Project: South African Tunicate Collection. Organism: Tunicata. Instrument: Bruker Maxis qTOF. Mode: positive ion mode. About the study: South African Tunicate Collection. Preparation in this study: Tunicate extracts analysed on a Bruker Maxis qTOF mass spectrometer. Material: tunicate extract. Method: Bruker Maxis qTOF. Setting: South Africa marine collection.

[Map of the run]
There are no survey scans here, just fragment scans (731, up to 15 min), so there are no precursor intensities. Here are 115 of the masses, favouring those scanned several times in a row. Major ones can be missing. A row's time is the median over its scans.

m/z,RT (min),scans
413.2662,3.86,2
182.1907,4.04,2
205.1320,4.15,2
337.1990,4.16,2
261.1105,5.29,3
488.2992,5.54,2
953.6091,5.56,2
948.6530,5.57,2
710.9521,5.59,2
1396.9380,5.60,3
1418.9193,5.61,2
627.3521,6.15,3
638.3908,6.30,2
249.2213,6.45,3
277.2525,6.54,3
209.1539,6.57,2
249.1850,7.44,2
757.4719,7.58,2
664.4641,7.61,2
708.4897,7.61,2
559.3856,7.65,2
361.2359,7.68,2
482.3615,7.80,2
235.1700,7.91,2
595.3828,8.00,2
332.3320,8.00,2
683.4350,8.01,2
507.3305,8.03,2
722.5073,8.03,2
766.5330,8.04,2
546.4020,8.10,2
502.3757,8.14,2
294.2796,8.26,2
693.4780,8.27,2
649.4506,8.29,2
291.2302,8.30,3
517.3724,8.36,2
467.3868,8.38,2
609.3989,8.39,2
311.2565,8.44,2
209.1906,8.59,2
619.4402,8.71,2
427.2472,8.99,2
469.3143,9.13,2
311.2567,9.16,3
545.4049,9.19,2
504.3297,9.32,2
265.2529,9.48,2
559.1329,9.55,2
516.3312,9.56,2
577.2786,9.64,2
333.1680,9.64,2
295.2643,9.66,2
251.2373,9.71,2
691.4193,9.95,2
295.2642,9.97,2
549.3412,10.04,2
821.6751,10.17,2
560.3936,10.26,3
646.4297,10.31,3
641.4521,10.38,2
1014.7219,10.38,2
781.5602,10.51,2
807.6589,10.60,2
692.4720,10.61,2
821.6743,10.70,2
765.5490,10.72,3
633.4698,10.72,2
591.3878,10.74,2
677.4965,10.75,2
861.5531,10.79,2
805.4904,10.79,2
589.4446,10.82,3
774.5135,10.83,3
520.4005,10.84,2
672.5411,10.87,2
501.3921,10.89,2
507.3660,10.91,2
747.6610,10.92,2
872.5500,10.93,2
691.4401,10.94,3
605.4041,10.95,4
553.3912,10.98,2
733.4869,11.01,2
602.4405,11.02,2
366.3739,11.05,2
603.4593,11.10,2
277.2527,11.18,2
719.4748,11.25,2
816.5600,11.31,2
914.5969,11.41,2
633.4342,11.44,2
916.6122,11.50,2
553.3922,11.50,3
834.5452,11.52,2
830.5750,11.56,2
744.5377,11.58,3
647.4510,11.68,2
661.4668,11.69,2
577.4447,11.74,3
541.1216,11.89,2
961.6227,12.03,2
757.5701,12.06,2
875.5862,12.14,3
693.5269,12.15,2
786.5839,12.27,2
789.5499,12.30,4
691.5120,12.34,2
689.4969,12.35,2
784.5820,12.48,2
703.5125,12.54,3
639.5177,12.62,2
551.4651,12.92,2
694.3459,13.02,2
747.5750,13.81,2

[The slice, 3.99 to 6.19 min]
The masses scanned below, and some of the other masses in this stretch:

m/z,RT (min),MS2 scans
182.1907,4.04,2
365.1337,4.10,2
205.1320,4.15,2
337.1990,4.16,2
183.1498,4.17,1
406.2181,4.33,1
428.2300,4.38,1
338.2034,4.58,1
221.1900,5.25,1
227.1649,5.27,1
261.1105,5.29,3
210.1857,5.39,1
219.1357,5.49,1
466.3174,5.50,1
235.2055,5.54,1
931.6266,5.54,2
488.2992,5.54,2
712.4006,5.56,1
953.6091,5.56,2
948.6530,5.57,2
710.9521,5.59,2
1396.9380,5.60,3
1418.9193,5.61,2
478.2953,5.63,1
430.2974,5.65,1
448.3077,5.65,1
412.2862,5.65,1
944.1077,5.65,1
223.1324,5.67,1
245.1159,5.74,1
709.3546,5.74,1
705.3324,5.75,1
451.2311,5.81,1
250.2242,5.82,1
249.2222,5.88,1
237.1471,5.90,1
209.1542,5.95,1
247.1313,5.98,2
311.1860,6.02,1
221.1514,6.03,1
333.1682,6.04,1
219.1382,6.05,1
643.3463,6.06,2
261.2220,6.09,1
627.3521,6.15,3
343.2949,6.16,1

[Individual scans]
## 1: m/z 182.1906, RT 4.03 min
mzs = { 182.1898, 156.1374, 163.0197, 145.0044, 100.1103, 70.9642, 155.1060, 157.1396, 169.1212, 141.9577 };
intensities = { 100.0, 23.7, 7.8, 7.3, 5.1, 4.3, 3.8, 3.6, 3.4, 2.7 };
Best ion formula, uncertain: C12H24N+. This scan alone may not settle the call.

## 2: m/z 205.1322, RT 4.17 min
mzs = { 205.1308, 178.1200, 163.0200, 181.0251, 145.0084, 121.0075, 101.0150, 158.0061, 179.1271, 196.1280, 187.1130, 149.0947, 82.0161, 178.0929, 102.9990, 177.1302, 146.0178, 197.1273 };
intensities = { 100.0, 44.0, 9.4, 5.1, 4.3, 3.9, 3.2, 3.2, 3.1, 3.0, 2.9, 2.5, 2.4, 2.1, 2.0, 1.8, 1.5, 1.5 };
Best ion formula, uncertain: C10H18N2NaO+. This scan alone may not settle the call.
Peaks: 205.1308 C10H18N2NaO+ (precursor); 178.1200 C9H17NNaO+ (HCN lost); 149.0947 C8H14NaO+ (C2H4N2 lost)

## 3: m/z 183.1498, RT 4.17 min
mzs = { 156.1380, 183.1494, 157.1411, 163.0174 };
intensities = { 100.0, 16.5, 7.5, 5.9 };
Ion C10H19N2O+, likely [M+H]+ of C10H18N2O; structure open.
Peaks: 183.1494 C10H19N2O+ (precursor); 156.1380 C9H18NO+ (HCN lost)

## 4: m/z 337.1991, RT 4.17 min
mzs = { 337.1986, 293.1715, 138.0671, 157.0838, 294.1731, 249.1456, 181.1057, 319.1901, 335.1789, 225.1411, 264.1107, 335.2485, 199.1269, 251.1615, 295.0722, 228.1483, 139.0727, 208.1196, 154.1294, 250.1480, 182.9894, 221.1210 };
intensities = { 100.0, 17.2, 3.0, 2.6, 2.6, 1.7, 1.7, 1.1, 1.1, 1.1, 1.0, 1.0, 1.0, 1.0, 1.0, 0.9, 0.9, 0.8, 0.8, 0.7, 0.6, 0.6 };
[M+H]+ of C15H24N6O3, probably C1CN(c2nc(N3CCOCC3)nc(N3CCOCC3)n2)CCO1.
Peaks: 337.1986 C15H25N6O3+ (precursor); 319.1901 C15H23N6O2+ (H2O lost); 293.1715 C13H21N6O2+ (C2H4O lost); 264.1107 C11H14N5O3+ (C4H11N lost); 251.1615 C11H19N6O+ (C4H6O2 lost); 249.1456 C11H17N6O+ (C4H8O2 lost); 228.1483 C14H18N3+; 208.1196 C9H14N5O+; 138.0671 C6H8N3O+
Structure candidates for C15H24N6O3 [M+H]+, most likely first: C1CN(c2nc(N3CCOCC3)nc(N3CCOCC3)n2)CCO1, p=0.71; 4-(3,5-dimorpholin-4-yl-1,2,4-triazin-6-yl)morpholine, C1CN(c2nnc(N3CCOCC3)c(N3CCOCC3)n2)CCO1, p=0.04; none of these, p=0.25

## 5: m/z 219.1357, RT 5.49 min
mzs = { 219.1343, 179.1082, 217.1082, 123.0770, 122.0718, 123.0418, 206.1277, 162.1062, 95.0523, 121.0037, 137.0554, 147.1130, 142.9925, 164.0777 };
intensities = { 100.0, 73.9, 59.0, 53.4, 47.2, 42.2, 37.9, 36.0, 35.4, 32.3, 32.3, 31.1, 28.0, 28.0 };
Best ion formula, uncertain: C12H20NaO2+.

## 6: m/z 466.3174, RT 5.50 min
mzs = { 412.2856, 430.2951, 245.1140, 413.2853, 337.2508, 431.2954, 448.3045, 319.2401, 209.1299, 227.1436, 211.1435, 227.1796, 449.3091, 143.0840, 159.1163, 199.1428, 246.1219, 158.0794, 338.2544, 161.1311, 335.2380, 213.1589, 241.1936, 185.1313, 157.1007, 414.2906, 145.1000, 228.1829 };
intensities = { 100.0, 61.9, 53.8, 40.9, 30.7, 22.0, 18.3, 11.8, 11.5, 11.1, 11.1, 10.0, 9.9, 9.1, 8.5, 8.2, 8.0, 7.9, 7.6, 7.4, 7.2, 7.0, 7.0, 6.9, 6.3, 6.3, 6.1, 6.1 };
[M+H]+ of C26H43NO6, probably glycocholic acid, CC(CCC(=O)NCC(=O)O)C1CCC2C3C(O)CC4CC(O)CCC4(C)C3CC(O)C12C.
Peaks: 448.3045 C26H42NO5+ (H2O lost); 430.2951 C26H40NO4+ (2 H2O lost); 412.2856 C26H38NO3+ (3 H2O lost); 337.2508 C24H33O+; 335.2380 C24H31O+; 319.2401 C24H31+; 241.1936 C18H25+; 227.1796 C17H23+; 227.1436 C16H19O+; 185.1313 C14H17+; 159.1163 C12H15+; 157.1007 C12H13+
Structure candidates for C26H43NO6 [M+H]+, most likely first: glycocholic acid, CC(CCC(=O)NCC(=O)O)C1CCC2C3C(O)CC4CC(O)CCC4(C)C3CC(O)C12C, p=0.88; none of these, p=0.12

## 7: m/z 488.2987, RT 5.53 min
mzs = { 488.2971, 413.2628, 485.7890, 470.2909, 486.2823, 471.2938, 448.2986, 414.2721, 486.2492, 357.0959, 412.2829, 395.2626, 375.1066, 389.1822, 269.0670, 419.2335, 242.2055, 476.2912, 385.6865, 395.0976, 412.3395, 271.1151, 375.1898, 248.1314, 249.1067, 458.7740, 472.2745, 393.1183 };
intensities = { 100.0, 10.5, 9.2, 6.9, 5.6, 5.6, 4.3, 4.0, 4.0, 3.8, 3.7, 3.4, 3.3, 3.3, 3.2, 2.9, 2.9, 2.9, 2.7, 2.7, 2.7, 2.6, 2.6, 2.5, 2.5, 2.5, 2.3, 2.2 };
Appears at about the same time as scan 6, and together they fit one molecule, C26H43NO6, as [M+H]+ there and [M+Na]+ here. The ion is then C26H43NNaO6+.

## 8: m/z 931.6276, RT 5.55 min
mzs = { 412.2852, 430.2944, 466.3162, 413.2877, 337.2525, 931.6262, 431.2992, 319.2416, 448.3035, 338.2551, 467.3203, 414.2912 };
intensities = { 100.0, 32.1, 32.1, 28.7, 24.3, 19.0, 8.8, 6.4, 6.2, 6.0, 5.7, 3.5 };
Appears at about the same time as scan 6, and together they fit one molecule, C26H43NO6, as [M+H]+ there and [2M+H]+ here. That would make the ion C52H87N2O12+.
Peaks: 931.6262 C52H87N2O12+ (precursor); 466.3162 C26H44NO6+; 430.2944 C26H40NO4+; 412.2852 C26H38NO3+; 337.2525 C24H33O+; 319.2416 C24H31+

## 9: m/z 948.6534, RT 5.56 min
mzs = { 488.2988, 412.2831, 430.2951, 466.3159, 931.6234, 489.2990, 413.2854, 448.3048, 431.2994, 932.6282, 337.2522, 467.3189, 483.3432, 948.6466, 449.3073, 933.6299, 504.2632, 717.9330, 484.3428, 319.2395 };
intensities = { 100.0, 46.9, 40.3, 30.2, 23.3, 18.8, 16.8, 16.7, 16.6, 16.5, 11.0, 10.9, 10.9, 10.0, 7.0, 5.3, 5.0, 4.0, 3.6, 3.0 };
Elutes with scan 6, and together they fit one molecule, C26H43NO6, as [M+H]+ there and [2M+NH4]+ here. So this ion is probably C52H90N3O12+.
Peaks: 948.6466 C52H90N3O12+ (precursor); 932.6282 C51H86N3O12+ (CH4 lost); 931.6234 C52H87N2O12+ (NH3 lost); 483.3432 C26H47N2O6+; 337.2522 C24H33O+

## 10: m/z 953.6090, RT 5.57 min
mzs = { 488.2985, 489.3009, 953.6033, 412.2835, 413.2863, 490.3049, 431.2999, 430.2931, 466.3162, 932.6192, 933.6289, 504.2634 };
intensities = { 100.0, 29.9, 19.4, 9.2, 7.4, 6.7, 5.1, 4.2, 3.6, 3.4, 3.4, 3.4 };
Elutes with scan 6, and together they fit one molecule, C26H43NO6, as [M+H]+ there and [2M+Na]+ here. That would make the ion C52H86N2NaO12+.

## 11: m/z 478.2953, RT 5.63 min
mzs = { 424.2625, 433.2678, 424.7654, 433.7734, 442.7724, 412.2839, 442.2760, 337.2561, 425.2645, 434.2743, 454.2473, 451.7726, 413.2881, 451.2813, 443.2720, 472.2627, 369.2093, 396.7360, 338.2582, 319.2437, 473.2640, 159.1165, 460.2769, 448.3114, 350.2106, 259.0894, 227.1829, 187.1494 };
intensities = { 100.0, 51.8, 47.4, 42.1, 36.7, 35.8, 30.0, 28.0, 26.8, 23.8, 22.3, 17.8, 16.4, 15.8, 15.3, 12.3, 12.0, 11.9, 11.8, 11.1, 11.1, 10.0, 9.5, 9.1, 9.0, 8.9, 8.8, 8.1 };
Neutral losses: 2 H2O to 442.2760, 3 H2O to 424.2625. No confident formula. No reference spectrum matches.

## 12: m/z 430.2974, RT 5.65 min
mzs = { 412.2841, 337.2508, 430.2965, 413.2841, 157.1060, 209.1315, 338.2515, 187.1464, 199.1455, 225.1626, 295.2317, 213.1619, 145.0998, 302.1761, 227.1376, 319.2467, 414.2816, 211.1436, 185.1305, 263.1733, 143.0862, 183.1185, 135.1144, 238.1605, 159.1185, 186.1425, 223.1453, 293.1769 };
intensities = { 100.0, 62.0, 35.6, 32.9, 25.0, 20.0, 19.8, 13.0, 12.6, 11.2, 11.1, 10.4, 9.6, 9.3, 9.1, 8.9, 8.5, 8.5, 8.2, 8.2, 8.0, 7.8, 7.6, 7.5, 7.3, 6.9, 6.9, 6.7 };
The ion is C26H40NO4+.
Peaks: 430.2965 C26H40NO4+ (precursor); 412.2841 C26H38NO3+ (H2O lost); 337.2508 C24H33O+ (C2H7NO3 lost); 302.1761 C18H24NO3+; 293.1769 C17H25O4+; 238.1605 C17H20N+; 225.1626 C17H21+; 209.1315 C16H17+; 183.1185 C14H15+; 143.0862 C11H11+

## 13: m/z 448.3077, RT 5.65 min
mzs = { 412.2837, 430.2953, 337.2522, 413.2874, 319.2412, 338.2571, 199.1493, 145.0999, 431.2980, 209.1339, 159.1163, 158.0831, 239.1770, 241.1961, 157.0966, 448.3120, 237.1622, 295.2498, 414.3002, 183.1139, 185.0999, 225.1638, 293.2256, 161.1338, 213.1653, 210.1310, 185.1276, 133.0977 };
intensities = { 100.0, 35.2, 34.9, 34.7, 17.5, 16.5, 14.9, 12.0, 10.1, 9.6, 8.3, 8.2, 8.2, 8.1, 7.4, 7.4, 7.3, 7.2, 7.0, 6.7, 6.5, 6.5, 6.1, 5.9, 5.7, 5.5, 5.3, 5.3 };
The ion is C26H42NO5+. Class: Steroids and steroid derivatives.
Peaks: 448.3120 C26H42NO5+ (precursor); 430.2953 C26H40NO4+ (H2O lost); 412.2837 C26H38NO3+ (2 H2O lost); 337.2522 C24H33O+; 319.2412 C24H31+; 241.1961 C18H25+; 225.1638 C17H21+; 213.1653 C16H21+; 209.1339 C16H17+; 199.1493 C15H19+; 161.1338 C12H17+; 159.1163 C12H15+

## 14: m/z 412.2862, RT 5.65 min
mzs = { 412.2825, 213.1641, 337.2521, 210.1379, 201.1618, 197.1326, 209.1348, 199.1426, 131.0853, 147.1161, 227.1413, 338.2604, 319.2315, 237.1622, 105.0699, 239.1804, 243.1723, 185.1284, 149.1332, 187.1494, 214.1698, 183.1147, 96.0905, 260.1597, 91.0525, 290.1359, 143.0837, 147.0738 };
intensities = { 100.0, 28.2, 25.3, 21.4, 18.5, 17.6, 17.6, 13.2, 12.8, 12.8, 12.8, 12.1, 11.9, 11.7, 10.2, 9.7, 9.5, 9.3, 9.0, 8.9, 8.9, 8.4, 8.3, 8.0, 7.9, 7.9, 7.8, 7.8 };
By mass alone: 149.1332 C11H17+, 105.0699 C8H9+. No confident formula. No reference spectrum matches.

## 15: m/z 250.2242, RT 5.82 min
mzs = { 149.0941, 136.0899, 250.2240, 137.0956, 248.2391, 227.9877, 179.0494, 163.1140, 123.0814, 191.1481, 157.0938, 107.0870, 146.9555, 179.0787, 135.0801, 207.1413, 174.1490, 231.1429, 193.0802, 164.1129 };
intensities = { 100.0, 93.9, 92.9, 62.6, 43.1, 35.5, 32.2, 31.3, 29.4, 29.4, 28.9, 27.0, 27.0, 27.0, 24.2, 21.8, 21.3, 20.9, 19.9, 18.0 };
No confident formula. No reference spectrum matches.

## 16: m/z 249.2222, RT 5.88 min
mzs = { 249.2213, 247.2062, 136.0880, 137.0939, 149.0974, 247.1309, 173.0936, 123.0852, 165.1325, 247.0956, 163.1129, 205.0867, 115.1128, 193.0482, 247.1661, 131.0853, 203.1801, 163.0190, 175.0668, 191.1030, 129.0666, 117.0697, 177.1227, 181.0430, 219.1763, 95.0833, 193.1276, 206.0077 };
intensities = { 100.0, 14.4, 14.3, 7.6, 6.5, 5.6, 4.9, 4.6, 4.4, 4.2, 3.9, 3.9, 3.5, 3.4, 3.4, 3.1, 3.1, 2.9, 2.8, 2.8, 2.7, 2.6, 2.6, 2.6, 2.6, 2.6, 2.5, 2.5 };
Best ion formula, uncertain: C17H29O+.

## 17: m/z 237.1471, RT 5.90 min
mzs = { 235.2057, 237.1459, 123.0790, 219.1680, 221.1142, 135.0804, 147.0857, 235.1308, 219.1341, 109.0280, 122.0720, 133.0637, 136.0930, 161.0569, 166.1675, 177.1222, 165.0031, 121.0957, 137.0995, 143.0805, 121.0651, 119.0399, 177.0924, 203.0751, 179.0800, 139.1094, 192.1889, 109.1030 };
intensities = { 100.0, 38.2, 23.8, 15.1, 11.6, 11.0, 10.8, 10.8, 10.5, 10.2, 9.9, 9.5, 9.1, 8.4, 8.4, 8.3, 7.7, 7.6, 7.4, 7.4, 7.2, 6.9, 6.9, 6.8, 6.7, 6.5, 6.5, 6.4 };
No confident formula. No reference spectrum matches.

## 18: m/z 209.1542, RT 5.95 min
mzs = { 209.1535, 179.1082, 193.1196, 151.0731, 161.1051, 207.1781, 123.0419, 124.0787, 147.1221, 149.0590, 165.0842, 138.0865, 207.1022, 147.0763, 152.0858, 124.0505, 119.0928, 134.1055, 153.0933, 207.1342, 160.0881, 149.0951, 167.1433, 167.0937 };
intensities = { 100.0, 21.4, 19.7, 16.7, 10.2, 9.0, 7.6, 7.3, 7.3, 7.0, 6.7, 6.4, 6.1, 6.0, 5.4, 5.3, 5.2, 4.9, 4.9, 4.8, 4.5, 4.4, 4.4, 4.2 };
Best ion formula, uncertain: C13H21O2+. This scan alone may not settle the call.

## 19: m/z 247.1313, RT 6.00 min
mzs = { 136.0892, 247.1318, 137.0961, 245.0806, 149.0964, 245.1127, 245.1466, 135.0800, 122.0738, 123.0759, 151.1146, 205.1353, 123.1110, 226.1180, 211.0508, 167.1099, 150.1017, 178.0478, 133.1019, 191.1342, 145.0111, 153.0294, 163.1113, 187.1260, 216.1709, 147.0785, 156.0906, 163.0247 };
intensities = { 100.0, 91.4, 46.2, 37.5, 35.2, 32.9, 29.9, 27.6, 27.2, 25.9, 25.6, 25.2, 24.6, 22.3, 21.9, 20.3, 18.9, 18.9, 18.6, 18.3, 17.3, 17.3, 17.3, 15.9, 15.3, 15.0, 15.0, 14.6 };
Best ion formula, uncertain: C15H19O3+. This spectrum alone may not be enough to confirm it.

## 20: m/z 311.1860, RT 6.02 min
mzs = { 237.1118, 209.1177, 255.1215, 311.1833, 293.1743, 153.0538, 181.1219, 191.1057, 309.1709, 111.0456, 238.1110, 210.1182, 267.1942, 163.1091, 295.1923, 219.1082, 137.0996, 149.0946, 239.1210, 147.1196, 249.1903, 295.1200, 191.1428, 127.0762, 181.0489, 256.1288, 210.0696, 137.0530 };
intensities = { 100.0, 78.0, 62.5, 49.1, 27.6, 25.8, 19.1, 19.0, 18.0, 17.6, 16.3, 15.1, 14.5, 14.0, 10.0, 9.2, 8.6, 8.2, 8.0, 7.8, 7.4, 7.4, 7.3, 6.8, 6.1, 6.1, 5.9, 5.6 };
Best ion formula, uncertain: C17H27O5+.
Peaks: 311.1833 C17H27O5+ (precursor); 293.1743 C17H25O4+ (H2O lost); 267.1942 C16H27O3+ (CO2 lost); 255.1215 C13H19O5+ (C4H8 lost); 237.1118 C13H17O4+ (C4H10O lost); 209.1177 C12H17O3+; 191.1428 C13H19O+; 191.1057 C12H15O2+; 181.1219 C11H17O2+; 181.0489 C9H9O4+; 153.0538 C8H9O3+; 127.0762 C7H11O2+; 111.0456 C6H7O2+

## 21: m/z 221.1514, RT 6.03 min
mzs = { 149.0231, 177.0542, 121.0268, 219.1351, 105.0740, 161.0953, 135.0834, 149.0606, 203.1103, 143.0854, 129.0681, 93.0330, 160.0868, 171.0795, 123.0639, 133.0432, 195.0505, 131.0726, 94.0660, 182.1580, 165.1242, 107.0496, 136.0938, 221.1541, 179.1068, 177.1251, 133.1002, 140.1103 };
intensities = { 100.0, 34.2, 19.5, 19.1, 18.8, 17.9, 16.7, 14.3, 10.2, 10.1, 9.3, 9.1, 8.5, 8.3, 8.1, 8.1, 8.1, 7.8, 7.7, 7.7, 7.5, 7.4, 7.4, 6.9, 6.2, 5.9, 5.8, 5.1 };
Best ion formula, uncertain: C14H21O2+. This spectrum alone may not be enough to confirm it. Some main peaks are unassigned, so the spectrum may be mixed.

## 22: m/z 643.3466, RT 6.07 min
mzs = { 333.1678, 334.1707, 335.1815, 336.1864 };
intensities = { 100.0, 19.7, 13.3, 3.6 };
Candidate ion formulas, none certain: C36H51O10+ 0.23. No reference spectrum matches.

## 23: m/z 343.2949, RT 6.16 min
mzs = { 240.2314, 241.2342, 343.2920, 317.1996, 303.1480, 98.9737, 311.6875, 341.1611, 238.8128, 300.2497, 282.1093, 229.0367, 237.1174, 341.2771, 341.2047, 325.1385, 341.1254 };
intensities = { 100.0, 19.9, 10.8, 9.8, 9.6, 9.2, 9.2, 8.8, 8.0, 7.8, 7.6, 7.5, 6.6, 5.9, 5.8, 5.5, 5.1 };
The ion is C19H39N2O3+.
Peaks: 240.2314 C15H30NO+

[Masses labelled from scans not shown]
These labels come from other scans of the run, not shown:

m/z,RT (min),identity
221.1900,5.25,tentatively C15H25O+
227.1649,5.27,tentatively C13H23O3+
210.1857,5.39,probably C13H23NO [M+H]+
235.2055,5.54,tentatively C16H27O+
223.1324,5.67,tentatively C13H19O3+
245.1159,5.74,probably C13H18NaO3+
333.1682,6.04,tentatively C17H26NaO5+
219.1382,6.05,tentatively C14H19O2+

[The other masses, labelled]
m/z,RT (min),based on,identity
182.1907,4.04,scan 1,tentatively C12H24N+
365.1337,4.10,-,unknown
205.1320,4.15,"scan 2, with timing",probably [M+Na]+ of the molecule that gives 183.1498 (C10H18N2O)
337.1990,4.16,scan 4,"likely C1CN(c2nc(N3CCOCC3)nc(N3CCOCC3)n2)CCO1, C15H24N6O3 [M+H]+, usually a lab contaminant"
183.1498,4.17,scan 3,probably C10H18N2O [M+H]+
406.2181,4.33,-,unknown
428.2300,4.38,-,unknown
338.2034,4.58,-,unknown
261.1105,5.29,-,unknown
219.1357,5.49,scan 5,tentatively C12H20NaO2+
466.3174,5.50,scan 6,"likely glycocholic acid, C26H43NO6 [M+H]+"
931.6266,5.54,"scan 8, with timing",probably [2M+H]+ of the molecule that gives 466.3174 (likely glycocholic acid)
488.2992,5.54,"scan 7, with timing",probably [M+Na]+ of the molecule that gives 466.3174 (likely glycocholic acid)
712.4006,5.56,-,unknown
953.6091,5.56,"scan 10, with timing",probably [2M+Na]+ of the molecule that gives 466.3174 (likely glycocholic acid)
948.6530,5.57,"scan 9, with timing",probably [2M+NH4]+ of the molecule that gives 466.3174 (likely glycocholic acid)
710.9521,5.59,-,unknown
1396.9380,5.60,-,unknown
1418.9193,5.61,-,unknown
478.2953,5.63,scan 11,unknown
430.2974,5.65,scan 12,C26H40NO4+
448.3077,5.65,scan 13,C26H42NO5+
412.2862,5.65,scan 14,unknown
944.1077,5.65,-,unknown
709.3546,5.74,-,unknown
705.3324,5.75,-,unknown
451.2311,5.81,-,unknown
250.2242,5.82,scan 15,unknown
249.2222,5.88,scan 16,tentatively C17H29O+
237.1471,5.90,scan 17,unknown
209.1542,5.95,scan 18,tentatively C13H21O2+
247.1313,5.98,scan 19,tentatively C15H19O3+
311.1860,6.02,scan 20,tentatively C17H27O5+
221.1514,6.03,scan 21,tentatively C14H21O2+ (the spectrum may be mixed)
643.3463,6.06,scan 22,unknown
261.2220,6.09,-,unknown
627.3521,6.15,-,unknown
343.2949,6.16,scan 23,C19H39N2O3+

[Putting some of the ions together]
- At 4.17 min, 2 masses probably come from one molecule, C10H18N2O: 183.1498 [M+H]+ and 205.1320 [M+Na]+.
- At 5.50 min, 5 masses probably come from one molecule, likely glycocholic acid (C26H43NO6): 466.3174 [M+H]+, 488.2992 [M+Na]+, 931.6266 [2M+H]+, 953.6091 [2M+Na]+ and 948.6530 [2M+NH4]+.